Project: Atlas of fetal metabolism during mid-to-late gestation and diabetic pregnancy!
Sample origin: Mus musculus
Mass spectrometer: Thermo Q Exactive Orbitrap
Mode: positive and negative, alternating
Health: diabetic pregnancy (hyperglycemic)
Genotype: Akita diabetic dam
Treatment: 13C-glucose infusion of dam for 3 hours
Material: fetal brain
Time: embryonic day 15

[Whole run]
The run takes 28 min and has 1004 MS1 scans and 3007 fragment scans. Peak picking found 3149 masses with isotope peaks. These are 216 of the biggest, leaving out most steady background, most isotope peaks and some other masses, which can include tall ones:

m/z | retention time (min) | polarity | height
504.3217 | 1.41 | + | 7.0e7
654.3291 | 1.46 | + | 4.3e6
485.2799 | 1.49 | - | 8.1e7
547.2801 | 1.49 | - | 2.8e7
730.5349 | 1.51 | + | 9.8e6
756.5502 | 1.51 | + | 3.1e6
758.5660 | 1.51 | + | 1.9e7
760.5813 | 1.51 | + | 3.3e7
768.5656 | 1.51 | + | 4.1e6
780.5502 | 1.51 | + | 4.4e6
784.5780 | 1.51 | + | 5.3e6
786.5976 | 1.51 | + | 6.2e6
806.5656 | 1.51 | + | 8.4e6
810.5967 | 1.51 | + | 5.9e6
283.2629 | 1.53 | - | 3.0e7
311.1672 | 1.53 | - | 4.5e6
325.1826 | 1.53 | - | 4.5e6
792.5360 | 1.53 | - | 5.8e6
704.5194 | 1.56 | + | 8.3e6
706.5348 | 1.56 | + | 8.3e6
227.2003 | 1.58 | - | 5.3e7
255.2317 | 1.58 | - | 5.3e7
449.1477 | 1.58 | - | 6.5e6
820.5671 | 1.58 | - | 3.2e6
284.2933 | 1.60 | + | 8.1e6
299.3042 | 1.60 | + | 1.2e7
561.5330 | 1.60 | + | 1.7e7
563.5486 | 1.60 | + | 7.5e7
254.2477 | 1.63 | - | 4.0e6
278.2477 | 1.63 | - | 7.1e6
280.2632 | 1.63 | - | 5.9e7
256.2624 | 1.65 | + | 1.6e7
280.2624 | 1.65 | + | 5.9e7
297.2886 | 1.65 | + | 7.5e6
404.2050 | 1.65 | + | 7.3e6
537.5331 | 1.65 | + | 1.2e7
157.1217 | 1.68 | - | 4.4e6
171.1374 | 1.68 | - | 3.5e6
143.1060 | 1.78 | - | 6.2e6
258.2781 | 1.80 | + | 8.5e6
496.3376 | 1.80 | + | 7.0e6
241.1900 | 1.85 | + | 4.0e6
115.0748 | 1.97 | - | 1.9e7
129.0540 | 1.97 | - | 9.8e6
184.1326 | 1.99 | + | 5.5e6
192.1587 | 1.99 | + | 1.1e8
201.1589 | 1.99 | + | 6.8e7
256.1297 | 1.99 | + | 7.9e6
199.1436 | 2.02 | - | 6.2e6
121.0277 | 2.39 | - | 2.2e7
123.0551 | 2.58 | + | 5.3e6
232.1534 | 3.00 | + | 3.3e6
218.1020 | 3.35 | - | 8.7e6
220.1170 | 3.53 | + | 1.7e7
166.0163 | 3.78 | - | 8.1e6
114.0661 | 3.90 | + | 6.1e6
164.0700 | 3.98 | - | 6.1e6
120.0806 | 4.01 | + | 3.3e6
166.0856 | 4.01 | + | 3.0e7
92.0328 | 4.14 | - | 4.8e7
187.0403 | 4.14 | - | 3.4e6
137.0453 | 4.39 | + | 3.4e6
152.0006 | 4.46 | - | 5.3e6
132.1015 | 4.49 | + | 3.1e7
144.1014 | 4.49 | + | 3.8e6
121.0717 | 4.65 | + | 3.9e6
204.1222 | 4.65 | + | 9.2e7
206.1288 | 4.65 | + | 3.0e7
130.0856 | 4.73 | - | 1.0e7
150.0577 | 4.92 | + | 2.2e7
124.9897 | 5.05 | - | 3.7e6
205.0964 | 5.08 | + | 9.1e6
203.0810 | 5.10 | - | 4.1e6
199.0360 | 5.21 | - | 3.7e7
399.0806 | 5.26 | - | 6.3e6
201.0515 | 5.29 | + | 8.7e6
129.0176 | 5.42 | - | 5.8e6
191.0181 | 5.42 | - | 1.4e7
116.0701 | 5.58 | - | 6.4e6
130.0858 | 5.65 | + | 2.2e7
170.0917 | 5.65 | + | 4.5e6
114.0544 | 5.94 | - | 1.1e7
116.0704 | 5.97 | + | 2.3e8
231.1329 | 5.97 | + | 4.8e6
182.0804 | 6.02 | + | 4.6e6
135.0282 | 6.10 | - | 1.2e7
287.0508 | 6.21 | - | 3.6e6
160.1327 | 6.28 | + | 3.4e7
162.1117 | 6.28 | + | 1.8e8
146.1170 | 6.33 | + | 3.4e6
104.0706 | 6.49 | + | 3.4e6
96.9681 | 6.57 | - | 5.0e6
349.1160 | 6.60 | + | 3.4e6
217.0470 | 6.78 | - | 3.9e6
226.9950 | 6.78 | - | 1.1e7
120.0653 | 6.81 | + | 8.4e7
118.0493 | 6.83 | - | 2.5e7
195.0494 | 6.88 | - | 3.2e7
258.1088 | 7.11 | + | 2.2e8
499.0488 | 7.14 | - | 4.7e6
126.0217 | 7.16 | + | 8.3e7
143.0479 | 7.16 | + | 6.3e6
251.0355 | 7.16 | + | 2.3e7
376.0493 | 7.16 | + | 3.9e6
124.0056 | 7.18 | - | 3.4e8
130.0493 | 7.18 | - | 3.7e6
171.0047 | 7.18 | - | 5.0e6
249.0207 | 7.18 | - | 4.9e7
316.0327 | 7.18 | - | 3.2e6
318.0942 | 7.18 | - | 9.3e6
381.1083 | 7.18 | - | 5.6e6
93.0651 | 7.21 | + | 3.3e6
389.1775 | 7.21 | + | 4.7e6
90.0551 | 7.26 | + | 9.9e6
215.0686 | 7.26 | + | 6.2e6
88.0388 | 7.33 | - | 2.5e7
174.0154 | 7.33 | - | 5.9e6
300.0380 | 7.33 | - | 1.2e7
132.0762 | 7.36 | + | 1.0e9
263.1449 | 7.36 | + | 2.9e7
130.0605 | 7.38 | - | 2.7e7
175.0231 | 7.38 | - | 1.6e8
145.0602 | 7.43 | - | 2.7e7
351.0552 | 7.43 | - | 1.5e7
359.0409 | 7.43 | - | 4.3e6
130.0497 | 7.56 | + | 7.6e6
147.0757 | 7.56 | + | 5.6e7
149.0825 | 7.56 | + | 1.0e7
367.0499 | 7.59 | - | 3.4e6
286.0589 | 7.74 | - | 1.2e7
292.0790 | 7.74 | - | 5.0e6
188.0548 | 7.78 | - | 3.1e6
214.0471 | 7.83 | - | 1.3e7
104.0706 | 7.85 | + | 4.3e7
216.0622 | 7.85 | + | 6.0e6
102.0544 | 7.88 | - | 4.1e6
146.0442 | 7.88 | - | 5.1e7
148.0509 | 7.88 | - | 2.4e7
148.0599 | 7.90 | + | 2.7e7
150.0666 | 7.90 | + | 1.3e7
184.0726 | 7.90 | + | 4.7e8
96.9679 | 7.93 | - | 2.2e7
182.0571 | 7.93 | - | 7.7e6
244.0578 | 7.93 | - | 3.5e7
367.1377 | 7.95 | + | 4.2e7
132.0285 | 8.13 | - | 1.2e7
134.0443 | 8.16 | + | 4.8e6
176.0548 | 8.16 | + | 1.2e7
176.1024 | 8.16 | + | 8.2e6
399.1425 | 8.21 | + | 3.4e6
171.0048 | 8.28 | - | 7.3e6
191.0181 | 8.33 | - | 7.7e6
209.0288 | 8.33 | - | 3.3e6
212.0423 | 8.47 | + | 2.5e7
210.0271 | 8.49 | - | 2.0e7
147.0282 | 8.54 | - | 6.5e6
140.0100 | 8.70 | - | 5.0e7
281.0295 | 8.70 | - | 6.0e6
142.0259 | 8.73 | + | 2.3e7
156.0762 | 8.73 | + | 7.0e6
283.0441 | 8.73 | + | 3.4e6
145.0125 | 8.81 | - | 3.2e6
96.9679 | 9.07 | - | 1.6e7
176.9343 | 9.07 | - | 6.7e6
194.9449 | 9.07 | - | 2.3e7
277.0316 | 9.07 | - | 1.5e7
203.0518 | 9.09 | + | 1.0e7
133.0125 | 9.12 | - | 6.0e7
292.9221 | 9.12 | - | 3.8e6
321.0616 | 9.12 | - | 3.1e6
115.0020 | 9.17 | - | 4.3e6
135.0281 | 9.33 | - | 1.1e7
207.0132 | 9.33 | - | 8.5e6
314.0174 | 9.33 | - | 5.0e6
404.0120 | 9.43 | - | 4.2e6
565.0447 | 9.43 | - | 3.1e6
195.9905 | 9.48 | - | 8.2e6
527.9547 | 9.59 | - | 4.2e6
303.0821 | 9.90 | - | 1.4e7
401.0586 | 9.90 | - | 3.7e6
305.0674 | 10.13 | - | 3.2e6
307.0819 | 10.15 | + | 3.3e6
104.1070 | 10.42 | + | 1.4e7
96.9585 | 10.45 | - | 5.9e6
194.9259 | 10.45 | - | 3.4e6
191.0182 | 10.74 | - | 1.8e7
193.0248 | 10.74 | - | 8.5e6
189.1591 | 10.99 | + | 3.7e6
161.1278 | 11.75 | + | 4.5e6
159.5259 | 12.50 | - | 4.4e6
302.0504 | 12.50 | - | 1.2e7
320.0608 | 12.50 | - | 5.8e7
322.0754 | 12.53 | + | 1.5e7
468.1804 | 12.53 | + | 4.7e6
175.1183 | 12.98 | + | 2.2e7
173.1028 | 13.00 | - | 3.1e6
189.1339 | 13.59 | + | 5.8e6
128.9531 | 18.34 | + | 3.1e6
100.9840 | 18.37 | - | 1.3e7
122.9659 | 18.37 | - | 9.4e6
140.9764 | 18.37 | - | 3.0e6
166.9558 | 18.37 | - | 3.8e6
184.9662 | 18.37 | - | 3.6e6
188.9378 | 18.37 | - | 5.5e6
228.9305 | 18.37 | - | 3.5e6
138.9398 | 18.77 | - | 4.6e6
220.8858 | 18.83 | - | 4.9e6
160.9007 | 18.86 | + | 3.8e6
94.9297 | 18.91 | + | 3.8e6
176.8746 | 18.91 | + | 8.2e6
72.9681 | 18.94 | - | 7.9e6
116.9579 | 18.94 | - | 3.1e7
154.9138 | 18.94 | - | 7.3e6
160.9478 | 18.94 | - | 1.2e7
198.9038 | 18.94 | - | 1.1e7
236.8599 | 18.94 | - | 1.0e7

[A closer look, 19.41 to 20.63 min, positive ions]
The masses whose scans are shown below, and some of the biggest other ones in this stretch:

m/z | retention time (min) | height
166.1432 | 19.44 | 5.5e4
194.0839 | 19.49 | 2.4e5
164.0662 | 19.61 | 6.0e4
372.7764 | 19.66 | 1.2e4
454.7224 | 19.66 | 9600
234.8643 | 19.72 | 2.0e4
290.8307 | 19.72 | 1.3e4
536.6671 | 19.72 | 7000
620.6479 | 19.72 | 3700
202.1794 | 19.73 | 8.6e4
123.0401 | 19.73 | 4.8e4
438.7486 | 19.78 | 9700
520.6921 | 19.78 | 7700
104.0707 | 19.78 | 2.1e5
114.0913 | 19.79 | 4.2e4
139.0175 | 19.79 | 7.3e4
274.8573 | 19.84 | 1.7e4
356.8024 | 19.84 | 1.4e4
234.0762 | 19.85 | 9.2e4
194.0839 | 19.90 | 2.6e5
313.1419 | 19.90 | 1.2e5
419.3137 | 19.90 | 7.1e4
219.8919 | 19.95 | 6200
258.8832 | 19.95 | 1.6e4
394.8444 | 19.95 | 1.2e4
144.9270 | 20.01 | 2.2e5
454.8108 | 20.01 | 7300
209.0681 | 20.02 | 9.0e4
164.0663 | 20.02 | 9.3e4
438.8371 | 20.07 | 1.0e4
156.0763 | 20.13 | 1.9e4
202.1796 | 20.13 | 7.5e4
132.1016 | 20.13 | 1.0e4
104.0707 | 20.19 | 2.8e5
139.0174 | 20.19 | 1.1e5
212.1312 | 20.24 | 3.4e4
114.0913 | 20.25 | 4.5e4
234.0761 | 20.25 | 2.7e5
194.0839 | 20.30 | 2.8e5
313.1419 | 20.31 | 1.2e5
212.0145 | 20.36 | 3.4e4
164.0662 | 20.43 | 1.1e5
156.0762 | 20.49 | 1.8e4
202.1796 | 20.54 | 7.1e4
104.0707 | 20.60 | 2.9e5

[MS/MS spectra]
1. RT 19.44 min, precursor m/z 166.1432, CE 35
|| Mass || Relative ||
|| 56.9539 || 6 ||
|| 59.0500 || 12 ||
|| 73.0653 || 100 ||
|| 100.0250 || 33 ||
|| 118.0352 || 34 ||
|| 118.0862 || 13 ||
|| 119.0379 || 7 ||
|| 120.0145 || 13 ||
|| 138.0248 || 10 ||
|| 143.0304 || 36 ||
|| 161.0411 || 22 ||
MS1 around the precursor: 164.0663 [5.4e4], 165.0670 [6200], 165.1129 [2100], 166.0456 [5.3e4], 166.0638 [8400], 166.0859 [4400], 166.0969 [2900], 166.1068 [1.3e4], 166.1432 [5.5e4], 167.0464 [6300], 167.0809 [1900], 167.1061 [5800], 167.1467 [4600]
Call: Ion C7H20NO3+, likely [M+NH4]+ of C7H16O3; structure open. The spectrum may be mixed.

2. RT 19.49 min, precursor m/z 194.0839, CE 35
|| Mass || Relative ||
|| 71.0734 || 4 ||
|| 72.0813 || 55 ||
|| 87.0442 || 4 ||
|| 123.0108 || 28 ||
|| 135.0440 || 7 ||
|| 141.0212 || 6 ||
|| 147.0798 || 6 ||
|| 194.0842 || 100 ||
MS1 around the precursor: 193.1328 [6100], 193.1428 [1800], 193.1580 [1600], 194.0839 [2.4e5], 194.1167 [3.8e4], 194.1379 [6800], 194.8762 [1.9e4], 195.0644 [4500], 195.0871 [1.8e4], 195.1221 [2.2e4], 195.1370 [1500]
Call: Ion formula probably C7H16NO3S+.
Annotated peaks: 72.0813 = C4H10N+; 87.0442 = C4H7O2+; 123.0108 = C3H7O3S+ loss of C4H9N; 194.0842 = C7H16NO3S+ precursor

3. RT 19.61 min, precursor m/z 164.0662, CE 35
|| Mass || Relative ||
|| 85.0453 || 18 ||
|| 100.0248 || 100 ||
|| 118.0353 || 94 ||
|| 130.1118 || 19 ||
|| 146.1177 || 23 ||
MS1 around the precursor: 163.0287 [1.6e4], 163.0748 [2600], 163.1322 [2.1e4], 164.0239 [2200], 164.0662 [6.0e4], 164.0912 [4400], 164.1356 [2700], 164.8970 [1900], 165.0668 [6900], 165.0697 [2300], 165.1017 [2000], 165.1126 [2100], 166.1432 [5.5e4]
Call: Likely magnesium adduct ion: MgC6H10N3O+. This scan alone may not settle the call.

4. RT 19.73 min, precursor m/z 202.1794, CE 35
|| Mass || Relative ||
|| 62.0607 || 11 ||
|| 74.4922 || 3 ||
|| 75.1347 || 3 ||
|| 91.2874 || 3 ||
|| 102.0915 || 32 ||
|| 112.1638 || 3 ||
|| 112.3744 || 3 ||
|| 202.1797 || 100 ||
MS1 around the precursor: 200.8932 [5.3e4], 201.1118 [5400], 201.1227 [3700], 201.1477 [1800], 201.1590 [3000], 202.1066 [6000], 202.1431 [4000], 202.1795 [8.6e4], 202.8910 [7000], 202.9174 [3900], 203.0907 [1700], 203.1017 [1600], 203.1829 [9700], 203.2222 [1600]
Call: [M+H]+ of C11H23NO2; probably 4-Hydroxy-1-(2-hydroxyethyl)-2,2,6,6-tetramethylpiperidine, CC1(C)CC(O)CC(C)(C)N1CCO or a near isomer.
Annotated peaks: 62.0607 = C2H8NO+; 102.0915 = C5H12NO+; 202.1797 = C11H24NO2+ precursor
Chance of each structure for C11H23NO2 [M+H]+: 4-Hydroxy-1-(2-hydroxyethyl)-2,2,6,6-tetramethylpiperidine, CC1(C)CC(O)CC(C)(C)N1CCO (0.35); none of these (0.65)

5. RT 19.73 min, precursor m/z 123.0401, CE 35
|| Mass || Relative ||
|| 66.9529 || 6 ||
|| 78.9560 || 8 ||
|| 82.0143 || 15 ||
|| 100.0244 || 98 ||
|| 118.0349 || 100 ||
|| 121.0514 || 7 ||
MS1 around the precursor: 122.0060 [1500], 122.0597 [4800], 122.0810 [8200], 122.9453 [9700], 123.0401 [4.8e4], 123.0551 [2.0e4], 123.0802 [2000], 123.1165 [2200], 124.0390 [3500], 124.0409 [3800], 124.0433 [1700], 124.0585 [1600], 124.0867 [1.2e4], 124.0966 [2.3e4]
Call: Likely magnesium adduct ion: MgC4H7N2O+.

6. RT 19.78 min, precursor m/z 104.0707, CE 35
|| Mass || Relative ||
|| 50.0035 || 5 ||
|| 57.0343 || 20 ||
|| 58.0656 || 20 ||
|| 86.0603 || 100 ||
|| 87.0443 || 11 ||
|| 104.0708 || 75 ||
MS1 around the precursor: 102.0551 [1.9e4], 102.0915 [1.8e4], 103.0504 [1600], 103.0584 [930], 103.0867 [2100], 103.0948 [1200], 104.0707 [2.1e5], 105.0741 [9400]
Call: [M+H]+ of C4H9NO2; best candidate, uncertain: 3-aminoisobutanoic acid, CC(CN)C(=O)O.
Annotated peaks: 57.0343 = C3H5O+ loss of CH5NO; 58.0656 = C3H8N+ loss of CH2O2; 86.0603 = C4H8NO+ loss of H2O; 87.0443 = C4H7O2+ loss of NH3; 104.0708 = C4H10NO2+ precursor
Chance of each structure for C4H9NO2 [M+H]+: 3-aminoisobutanoic acid, CC(CN)C(=O)O (0.62); none of these (0.38)

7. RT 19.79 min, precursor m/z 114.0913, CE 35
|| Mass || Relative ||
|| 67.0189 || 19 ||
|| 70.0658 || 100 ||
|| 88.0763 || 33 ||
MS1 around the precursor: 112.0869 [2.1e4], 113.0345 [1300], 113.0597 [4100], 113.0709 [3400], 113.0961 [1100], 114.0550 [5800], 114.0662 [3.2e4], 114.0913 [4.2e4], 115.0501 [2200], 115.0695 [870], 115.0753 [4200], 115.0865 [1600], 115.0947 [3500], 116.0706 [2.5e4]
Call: Ion formula C6H12NO+; adduct and structure open.
Annotated peaks: 70.0658 = C4H8N+ loss of C2H4O; 88.0763 = C4H10NO+ loss of C2H2
Chance of each structure for C6H11NO [M+H]+: 2,4,5-trimethyl-2,5-dihydro-1,3-oxazole, CC1=NC(C)OC1C (0.14); none of these (0.86)

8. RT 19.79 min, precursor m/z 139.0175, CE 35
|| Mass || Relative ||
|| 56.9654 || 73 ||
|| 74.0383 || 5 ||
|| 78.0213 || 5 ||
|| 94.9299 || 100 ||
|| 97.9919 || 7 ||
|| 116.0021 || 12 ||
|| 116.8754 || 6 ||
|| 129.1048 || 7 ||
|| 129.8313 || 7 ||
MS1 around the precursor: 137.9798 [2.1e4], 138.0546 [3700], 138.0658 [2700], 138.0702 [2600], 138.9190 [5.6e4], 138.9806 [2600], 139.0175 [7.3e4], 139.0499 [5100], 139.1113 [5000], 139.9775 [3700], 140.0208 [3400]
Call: Reads as inorganic or metal-containing ion. The spectrum may be mixed.

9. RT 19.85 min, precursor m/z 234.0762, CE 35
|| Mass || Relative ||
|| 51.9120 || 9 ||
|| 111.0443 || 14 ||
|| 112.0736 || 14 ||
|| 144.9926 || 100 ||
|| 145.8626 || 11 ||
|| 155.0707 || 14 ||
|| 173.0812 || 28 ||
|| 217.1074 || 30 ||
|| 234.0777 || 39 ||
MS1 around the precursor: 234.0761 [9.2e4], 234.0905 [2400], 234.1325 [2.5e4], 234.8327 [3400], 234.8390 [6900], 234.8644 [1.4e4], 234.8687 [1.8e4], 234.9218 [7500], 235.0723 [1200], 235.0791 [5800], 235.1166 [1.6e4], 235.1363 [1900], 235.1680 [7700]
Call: [M+Na]+ of C7H17NO4S; best candidate, uncertain: C[N+](C)(CCO)CCCS(=O)(=O)[O-]. Likely class: Organic sulfonic acids and derivatives.
Annotated peaks: 111.0443 = C6H7O2+; 112.0736 = C4H11NNaO+; 144.9926 = C3H6NaO3S+ loss of C4H11NO; 234.0777 = C7H17NNaO4S+ precursor
Chance of each structure for C7H17NO4S [M+Na]+: C[N+](C)(CCO)CCCS(=O)(=O)[O-] (0.59); none of these (0.41)

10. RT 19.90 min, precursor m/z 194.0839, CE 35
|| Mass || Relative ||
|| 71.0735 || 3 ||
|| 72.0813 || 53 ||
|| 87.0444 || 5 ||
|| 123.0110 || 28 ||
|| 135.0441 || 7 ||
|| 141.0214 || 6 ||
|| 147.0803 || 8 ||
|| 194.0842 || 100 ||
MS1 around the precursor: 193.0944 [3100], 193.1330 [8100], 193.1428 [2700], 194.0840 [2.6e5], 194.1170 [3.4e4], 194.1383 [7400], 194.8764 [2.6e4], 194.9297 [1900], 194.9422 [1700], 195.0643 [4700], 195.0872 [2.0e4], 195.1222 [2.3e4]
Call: Ion formula probably C7H16NO3S+.
Annotated peaks: 72.0813 = C4H10N+; 87.0444 = C4H7O2+; 123.0110 = C3H7O3S+ loss of C4H9N; 194.0842 = C7H16NO3S+ precursor

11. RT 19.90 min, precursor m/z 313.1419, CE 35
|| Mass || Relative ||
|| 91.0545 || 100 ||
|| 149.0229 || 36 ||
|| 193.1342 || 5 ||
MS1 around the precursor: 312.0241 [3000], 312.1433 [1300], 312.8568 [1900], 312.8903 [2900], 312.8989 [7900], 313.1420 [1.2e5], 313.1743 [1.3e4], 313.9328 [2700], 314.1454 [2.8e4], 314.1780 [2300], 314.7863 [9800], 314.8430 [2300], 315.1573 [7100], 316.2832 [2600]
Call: [M+H]+ of C19H20O4; probably Benzyl butyl phthalate, CCCCOC(=O)c1ccccc1C(=O)OCc1ccccc1 or a near isomer. Likely class: Benzene and substituted derivatives.
Annotated peaks: 91.0545 = C7H7+; 149.0229 = C8H5O3+

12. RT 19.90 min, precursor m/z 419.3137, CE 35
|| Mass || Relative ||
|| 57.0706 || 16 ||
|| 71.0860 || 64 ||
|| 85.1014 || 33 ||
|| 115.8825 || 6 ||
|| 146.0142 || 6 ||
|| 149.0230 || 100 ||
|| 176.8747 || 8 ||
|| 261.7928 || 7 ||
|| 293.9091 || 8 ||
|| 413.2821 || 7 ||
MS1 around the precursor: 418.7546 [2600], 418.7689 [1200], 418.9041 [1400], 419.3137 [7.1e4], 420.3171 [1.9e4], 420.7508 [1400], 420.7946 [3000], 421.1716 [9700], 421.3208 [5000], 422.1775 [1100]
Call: Ion C26H43O4+, likely [M+H]+ of C26H42O4; structure open. Likely class: Benzene and substituted derivatives.
Annotated peaks: 57.0706 = C4H9+; 71.0860 = C5H11+; 85.1014 = C6H13+; 149.0230 = C8H5O3+

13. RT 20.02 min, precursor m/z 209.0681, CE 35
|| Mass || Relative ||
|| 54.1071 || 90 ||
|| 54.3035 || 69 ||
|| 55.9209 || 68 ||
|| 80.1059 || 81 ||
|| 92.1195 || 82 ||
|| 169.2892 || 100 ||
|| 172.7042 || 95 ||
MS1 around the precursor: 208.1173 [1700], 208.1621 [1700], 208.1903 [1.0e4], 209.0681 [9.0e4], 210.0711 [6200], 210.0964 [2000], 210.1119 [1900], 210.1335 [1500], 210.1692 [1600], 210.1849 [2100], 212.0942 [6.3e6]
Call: Ion formula probably C8H14KN2O2+. This ion alone may not settle the call. Much of the strong signal is not assigned to this ion.

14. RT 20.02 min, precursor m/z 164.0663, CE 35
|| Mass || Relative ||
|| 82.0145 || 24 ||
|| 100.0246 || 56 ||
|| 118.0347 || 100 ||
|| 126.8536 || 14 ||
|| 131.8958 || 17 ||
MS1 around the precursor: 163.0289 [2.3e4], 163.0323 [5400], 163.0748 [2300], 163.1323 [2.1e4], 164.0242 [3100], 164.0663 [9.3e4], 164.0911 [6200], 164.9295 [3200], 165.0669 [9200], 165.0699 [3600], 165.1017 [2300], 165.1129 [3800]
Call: Likely magnesium adduct ion: MgC6H10N3O+. This scan alone may not settle the call.

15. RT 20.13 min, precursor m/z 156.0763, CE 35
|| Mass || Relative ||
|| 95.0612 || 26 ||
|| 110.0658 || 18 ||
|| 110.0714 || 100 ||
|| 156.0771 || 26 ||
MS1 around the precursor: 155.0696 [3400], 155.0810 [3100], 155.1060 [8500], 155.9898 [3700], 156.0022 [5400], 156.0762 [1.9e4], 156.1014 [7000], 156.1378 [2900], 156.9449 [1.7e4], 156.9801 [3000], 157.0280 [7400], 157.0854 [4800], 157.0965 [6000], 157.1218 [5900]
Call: Ion C6H10N3O2+, likely [M+H]+ of C6H9N3O2; structure open. The spectrum may be mixed.
Annotated peaks: 95.0612 = C5H7N2+ loss of CH3NO2; 110.0714 = C5H8N3+ loss of CH2O2; 156.0771 = C6H10N3O2+ precursor
Chance of each structure for C6H9N3O2 [M+H]+: histidine, NC(Cc1c[nH]cn1)C(=O)O (0.34); 3-Imidazolyl-alanine, NC(Cc1ncc[nH]1)C(=O)O (0.10); Cc1ncc(N)n1CC(=O)O (in silico) (0.05); none of these (0.51)

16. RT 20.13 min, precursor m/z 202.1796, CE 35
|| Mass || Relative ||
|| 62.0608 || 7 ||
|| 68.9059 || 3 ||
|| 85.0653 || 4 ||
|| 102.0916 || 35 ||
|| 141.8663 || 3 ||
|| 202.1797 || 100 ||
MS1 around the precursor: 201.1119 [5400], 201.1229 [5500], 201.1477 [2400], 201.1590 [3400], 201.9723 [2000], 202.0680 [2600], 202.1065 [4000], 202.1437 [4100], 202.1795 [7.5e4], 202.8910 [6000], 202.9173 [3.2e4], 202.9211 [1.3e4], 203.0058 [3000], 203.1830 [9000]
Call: [M+H]+ of C11H23NO2; best candidate, uncertain: 4-Hydroxy-1-(2-hydroxyethyl)-2,2,6,6-tetramethylpiperidine, CC1(C)CC(O)CC(C)(C)N1CCO.
Annotated peaks: 62.0608 = C2H8NO+; 85.0653 = C5H9O+; 102.0916 = C5H12NO+; 202.1797 = C11H24NO2+ precursor
Chance of each structure for C11H23NO2 [M+H]+: 4-Hydroxy-1-(2-hydroxyethyl)-2,2,6,6-tetramethylpiperidine, CC1(C)CC(O)CC(C)(C)N1CCO (0.65); none of these (0.35)

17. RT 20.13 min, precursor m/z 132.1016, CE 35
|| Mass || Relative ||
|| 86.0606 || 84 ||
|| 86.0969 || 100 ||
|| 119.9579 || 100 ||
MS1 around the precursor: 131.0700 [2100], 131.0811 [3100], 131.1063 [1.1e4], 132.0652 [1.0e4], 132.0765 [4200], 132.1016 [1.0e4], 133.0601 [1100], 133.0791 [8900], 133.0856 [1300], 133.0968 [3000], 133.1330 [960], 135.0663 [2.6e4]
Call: Ion C6H14NO2+, likely [M+H]+ of C6H13NO2; structure open. The spectrum may be mixed.
Annotated peaks: 86.0606 = C4H8NO+ loss of C2H6O; 86.0969 = C5H12N+ loss of CH2O2
Chance of each structure for C6H13NO2 [M+H]+: Isoleucine, CCC(C)C(N)C(=O)O (0.14); Leucine, CC(C)CC(N)C(=O)O (0.04); none of these (0.82)

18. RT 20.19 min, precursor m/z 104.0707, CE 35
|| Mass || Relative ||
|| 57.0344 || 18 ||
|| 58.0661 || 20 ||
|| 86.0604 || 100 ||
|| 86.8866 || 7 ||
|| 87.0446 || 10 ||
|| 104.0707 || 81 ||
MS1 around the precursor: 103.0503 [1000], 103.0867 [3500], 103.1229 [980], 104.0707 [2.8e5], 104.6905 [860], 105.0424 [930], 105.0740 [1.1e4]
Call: [M+H]+ of C4H9NO2; best candidate, uncertain: 3-aminoisobutanoic acid, CC(CN)C(=O)O.
Annotated peaks: 57.0344 = C3H5O+ loss of CH5NO; 86.0604 = C4H8NO+ loss of H2O; 87.0446 = C4H7O2+ loss of NH3; 104.0707 = C4H10NO2+ precursor
Chance of each structure for C4H9NO2 [M+H]+: 3-aminoisobutanoic acid, CC(CN)C(=O)O (0.62); none of these (0.38)

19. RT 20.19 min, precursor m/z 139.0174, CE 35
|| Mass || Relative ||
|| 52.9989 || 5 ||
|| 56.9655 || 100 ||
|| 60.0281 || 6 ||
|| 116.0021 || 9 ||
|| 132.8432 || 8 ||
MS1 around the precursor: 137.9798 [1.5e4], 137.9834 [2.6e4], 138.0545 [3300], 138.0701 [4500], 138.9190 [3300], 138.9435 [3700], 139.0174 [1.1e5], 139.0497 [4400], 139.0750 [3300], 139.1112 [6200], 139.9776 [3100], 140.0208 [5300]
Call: Reads as inorganic or metal-containing ion.

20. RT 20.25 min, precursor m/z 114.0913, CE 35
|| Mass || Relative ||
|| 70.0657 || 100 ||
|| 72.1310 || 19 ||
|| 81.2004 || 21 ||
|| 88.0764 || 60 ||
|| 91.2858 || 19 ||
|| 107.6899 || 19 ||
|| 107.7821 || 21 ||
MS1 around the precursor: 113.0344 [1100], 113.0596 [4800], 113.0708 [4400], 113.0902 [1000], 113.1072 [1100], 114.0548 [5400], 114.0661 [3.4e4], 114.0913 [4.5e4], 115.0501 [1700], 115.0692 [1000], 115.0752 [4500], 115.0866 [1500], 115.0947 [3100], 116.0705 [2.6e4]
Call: Ion C6H12NO+, likely [M+H]+ of C6H11NO; structure open.
Annotated peaks: 70.0657 = C4H8N+ loss of C2H4O; 88.0764 = C4H10NO+ loss of C2H2
Chance of each structure for C6H13NO2 [M+H-H2O]+: 4-(2-Hydroxyethyl)morpholine, OCCN1CCOCC1 (0.16); none of these (0.84)

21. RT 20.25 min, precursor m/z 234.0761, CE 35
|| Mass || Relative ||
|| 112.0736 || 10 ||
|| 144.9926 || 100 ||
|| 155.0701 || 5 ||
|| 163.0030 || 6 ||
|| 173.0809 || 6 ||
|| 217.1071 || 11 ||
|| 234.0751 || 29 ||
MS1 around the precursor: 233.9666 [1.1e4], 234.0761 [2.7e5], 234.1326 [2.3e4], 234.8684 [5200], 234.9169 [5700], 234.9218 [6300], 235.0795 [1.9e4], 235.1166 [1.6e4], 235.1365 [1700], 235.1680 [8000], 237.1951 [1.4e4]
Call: [M+Na]+ of C7H17NO4S; best candidate, uncertain: C[N+](C)(CCO)CCCS(=O)(=O)[O-]. Likely class: Organic sulfonic acids and derivatives.
Annotated peaks: 112.0736 = C4H11NNaO+; 144.9926 = C3H6NaO3S+ loss of C4H11NO; 163.0030 = C3H8NaO4S+ loss of C4H9N; 234.0751 = C7H17NNaO4S+ precursor
Chance of each structure for C7H17NO4S [M+Na]+: C[N+](C)(CCO)CCCS(=O)(=O)[O-] (0.59); none of these (0.41)

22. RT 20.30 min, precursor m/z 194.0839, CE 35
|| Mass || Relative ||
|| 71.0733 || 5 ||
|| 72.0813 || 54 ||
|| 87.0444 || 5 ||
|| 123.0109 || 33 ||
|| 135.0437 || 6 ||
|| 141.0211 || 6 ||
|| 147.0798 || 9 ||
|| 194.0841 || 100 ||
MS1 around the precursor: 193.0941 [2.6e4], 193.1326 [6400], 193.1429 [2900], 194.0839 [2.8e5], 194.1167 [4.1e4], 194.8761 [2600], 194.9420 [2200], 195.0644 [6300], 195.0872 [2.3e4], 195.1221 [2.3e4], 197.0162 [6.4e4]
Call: Ion formula probably C7H16NO3S+.
Annotated peaks: 72.0813 = C4H10N+; 87.0444 = C4H7O2+; 123.0109 = C3H7O3S+ loss of C4H9N; 194.0841 = C7H16NO3S+ precursor

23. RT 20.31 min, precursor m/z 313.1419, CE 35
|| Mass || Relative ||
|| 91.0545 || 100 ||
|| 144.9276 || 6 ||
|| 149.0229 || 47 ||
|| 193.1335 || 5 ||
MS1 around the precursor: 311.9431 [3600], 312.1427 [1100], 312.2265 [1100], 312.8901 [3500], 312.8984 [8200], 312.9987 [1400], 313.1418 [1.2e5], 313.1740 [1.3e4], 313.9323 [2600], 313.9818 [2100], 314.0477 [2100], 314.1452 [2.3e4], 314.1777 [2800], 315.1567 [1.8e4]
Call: [M+H]+ of C19H20O4; probably Benzyl butyl phthalate, CCCCOC(=O)c1ccccc1C(=O)OCc1ccccc1 or a near isomer. Likely class: Benzene and substituted derivatives.
Annotated peaks: 91.0545 = C7H7+; 149.0229 = C8H5O3+

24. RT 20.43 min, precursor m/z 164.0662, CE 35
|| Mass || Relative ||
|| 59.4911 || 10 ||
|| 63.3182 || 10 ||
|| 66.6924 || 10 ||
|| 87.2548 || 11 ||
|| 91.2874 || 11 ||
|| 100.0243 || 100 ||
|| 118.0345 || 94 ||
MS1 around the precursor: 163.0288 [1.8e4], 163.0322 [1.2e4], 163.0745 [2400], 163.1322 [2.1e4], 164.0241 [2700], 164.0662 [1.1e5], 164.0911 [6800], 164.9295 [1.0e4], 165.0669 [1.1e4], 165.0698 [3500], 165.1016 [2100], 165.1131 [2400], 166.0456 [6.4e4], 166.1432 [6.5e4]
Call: Likely magnesium adduct ion: MgC6H10N3O+. This scan alone may not settle the call.

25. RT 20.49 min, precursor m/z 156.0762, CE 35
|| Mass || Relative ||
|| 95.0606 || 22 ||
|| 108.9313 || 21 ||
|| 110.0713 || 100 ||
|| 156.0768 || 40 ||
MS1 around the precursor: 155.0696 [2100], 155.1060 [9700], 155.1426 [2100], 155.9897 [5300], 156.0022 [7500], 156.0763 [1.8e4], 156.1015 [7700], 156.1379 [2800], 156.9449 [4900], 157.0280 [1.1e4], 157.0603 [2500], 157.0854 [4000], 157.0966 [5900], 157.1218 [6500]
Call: Ion C6H10N3O2+, likely [M+H]+ of C6H9N3O2; structure open. The spectrum may be mixed.
Annotated peaks: 95.0606 = C5H7N2+ loss of CH3NO2; 110.0713 = C5H8N3+ loss of CH2O2; 156.0768 = C6H10N3O2+ precursor
Chance of each structure for C6H9N3O2 [M+H]+: histidine, NC(Cc1c[nH]cn1)C(=O)O (0.32); 3-Imidazolyl-alanine, NC(Cc1ncc[nH]1)C(=O)O (0.07); Cc1ncc(N)n1CC(=O)O (in silico) (0.04); none of these (0.57)

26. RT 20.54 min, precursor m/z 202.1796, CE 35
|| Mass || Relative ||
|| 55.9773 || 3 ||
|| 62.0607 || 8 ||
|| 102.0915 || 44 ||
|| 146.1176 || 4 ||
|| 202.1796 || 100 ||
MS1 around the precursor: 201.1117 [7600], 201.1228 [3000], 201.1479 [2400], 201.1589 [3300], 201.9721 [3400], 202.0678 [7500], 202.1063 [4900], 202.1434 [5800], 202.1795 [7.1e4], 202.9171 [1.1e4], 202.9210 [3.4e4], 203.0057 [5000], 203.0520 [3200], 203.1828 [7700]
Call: Likely 4-Hydroxy-1-(2-hydroxyethyl)-2,2,6,6-tetramethylpiperidine, CC1(C)CC(O)CC(C)(C)N1CCO (C11H23NO2, [M+H]+). Likely class: Piperidines.
Annotated peaks: 62.0607 = C2H8NO+; 102.0915 = C5H12NO+; 146.1176 = C7H16NO2+ loss of C4H8; 202.1796 = C11H24NO2+ precursor
Chance of each structure for C11H23NO2 [M+H]+: 4-Hydroxy-1-(2-hydroxyethyl)-2,2,6,6-tetramethylpiperidine, CC1(C)CC(O)CC(C)(C)N1CCO (0.78); 1-(2-hydroxyethyl)-2,2,5,6-tetramethylpiperidin-4-ol, CC1C(O)CC(C)(C)N(CCO)C1C (0.04); 1-(2-hydroxyethyl)-2,2,5,5-tetramethylpiperidin-4-ol, CC1(C)CN(CCO)C(C)(C)CC1O (0.04); none of these (0.14)

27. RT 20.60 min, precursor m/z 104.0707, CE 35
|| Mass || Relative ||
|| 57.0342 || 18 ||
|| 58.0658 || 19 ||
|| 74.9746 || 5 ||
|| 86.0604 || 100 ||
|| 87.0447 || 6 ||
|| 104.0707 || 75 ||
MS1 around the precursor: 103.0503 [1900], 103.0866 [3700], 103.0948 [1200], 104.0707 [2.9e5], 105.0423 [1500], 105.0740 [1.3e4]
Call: [M+H]+ of C4H9NO2; best candidate, uncertain: 3-aminoisobutanoic acid, CC(CN)C(=O)O.
Annotated peaks: 57.0342 = C3H5O+ loss of CH5NO; 58.0658 = C3H8N+ loss of CH2O2; 86.0604 = C4H8NO+ loss of H2O; 87.0447 = C4H7O2+ loss of NH3; 104.0707 = C4H10NO2+ precursor
Chance of each structure for C4H9NO2 [M+H]+: 3-aminoisobutanoic acid, CC(CN)C(=O)O (0.62); none of these (0.38)

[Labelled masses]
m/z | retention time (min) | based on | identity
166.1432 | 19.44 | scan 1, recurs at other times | probably C7H16O3 [M+NH4]+ (the spectrum may be mixed) (perhaps background, or a peak's tail)
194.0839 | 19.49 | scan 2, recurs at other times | tentatively C7H16NO3S+ (perhaps background, or a peak's tail)
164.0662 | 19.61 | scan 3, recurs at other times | probably a magnesium adduct ion (perhaps background, or a peak's tail)
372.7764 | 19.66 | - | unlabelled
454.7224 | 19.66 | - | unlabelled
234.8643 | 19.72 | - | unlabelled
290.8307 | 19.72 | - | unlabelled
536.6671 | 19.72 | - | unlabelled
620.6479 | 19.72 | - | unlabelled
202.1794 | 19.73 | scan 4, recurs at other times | likely 4-Hydroxy-1-(2-hydroxyethyl)-2,2,6,6-tetramethylpiperidine or an isomer, C11H23NO2 [M+H]+, usually a lab contaminant (perhaps background, or a peak's tail)
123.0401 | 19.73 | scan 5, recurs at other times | probably a magnesium adduct ion (perhaps background, or a peak's tail)
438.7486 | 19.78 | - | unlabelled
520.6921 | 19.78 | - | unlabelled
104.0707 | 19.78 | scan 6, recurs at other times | tentatively 3-aminoisobutanoic acid, C4H9NO2 [M+H]+ (perhaps background, or a peak's tail)
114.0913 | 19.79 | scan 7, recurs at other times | C6H12NO+ (perhaps background, or a peak's tail)
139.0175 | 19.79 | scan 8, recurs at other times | probably an inorganic or metal-containing ion (perhaps background, or a peak's tail)
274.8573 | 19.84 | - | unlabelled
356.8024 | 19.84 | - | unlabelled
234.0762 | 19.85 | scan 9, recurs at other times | tentatively C[N+](C)(CCO)CCCS(=O)(=O)[O-], C7H17NO4S [M+Na]+, usually a lab contaminant (perhaps background, or a peak's tail)
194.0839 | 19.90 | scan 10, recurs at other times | tentatively C7H16NO3S+ (perhaps background, or a peak's tail)
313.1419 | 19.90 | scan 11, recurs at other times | likely Benzyl butyl phthalate or an isomer, C19H20O4 [M+H]+, usually a lab contaminant (perhaps background, or a peak's tail)
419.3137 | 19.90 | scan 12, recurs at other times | probably C26H42O4 [M+H]+ (perhaps background, or a peak's tail)
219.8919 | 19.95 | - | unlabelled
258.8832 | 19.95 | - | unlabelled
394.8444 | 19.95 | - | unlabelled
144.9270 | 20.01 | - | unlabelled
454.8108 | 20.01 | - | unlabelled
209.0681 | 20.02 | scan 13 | tentatively C8H14KN2O2+ (the spectrum may be mixed)
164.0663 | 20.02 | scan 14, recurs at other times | probably a magnesium adduct ion (perhaps background, or a peak's tail)
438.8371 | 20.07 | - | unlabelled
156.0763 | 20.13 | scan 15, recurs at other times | probably C6H9N3O2 [M+H]+ (the spectrum may be mixed) (perhaps background, or a peak's tail)
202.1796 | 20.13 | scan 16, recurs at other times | tentatively 4-Hydroxy-1-(2-hydroxyethyl)-2,2,6,6-tetramethylpiperidine, C11H23NO2 [M+H]+, usually a lab contaminant (perhaps background, or a peak's tail)
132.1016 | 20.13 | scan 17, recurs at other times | probably C6H13NO2 [M+H]+ (the spectrum may be mixed) (perhaps background, or a peak's tail)
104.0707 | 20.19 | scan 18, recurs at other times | tentatively 3-aminoisobutanoic acid, C4H9NO2 [M+H]+ (perhaps background, or a peak's tail)
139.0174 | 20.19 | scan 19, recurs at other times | probably an inorganic or metal-containing ion (perhaps background, or a peak's tail)
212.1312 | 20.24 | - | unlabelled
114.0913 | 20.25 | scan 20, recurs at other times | probably C6H11NO [M+H]+ (perhaps background, or a peak's tail)
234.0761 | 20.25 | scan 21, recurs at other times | tentatively C[N+](C)(CCO)CCCS(=O)(=O)[O-], C7H17NO4S [M+Na]+, usually a lab contaminant (perhaps background, or a peak's tail)
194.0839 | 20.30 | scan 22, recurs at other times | tentatively C7H16NO3S+ (perhaps background, or a peak's tail)
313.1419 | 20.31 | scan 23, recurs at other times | likely Benzyl butyl phthalate or an isomer, C19H20O4 [M+H]+, usually a lab contaminant (perhaps background, or a peak's tail)
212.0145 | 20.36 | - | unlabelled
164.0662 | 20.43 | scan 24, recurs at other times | probably a magnesium adduct ion (perhaps background, or a peak's tail)
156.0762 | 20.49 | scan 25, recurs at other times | probably C6H9N3O2 [M+H]+ (the spectrum may be mixed) (perhaps background, or a peak's tail)
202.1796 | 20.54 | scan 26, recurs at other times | likely 4-Hydroxy-1-(2-hydroxyethyl)-2,2,6,6-tetramethylpiperidine, C11H23NO2 [M+H]+, usually a lab contaminant (perhaps background, or a peak's tail)
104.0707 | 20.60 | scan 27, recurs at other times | tentatively 3-aminoisobutanoic acid, C4H9NO2 [M+H]+ (perhaps background, or a peak's tail)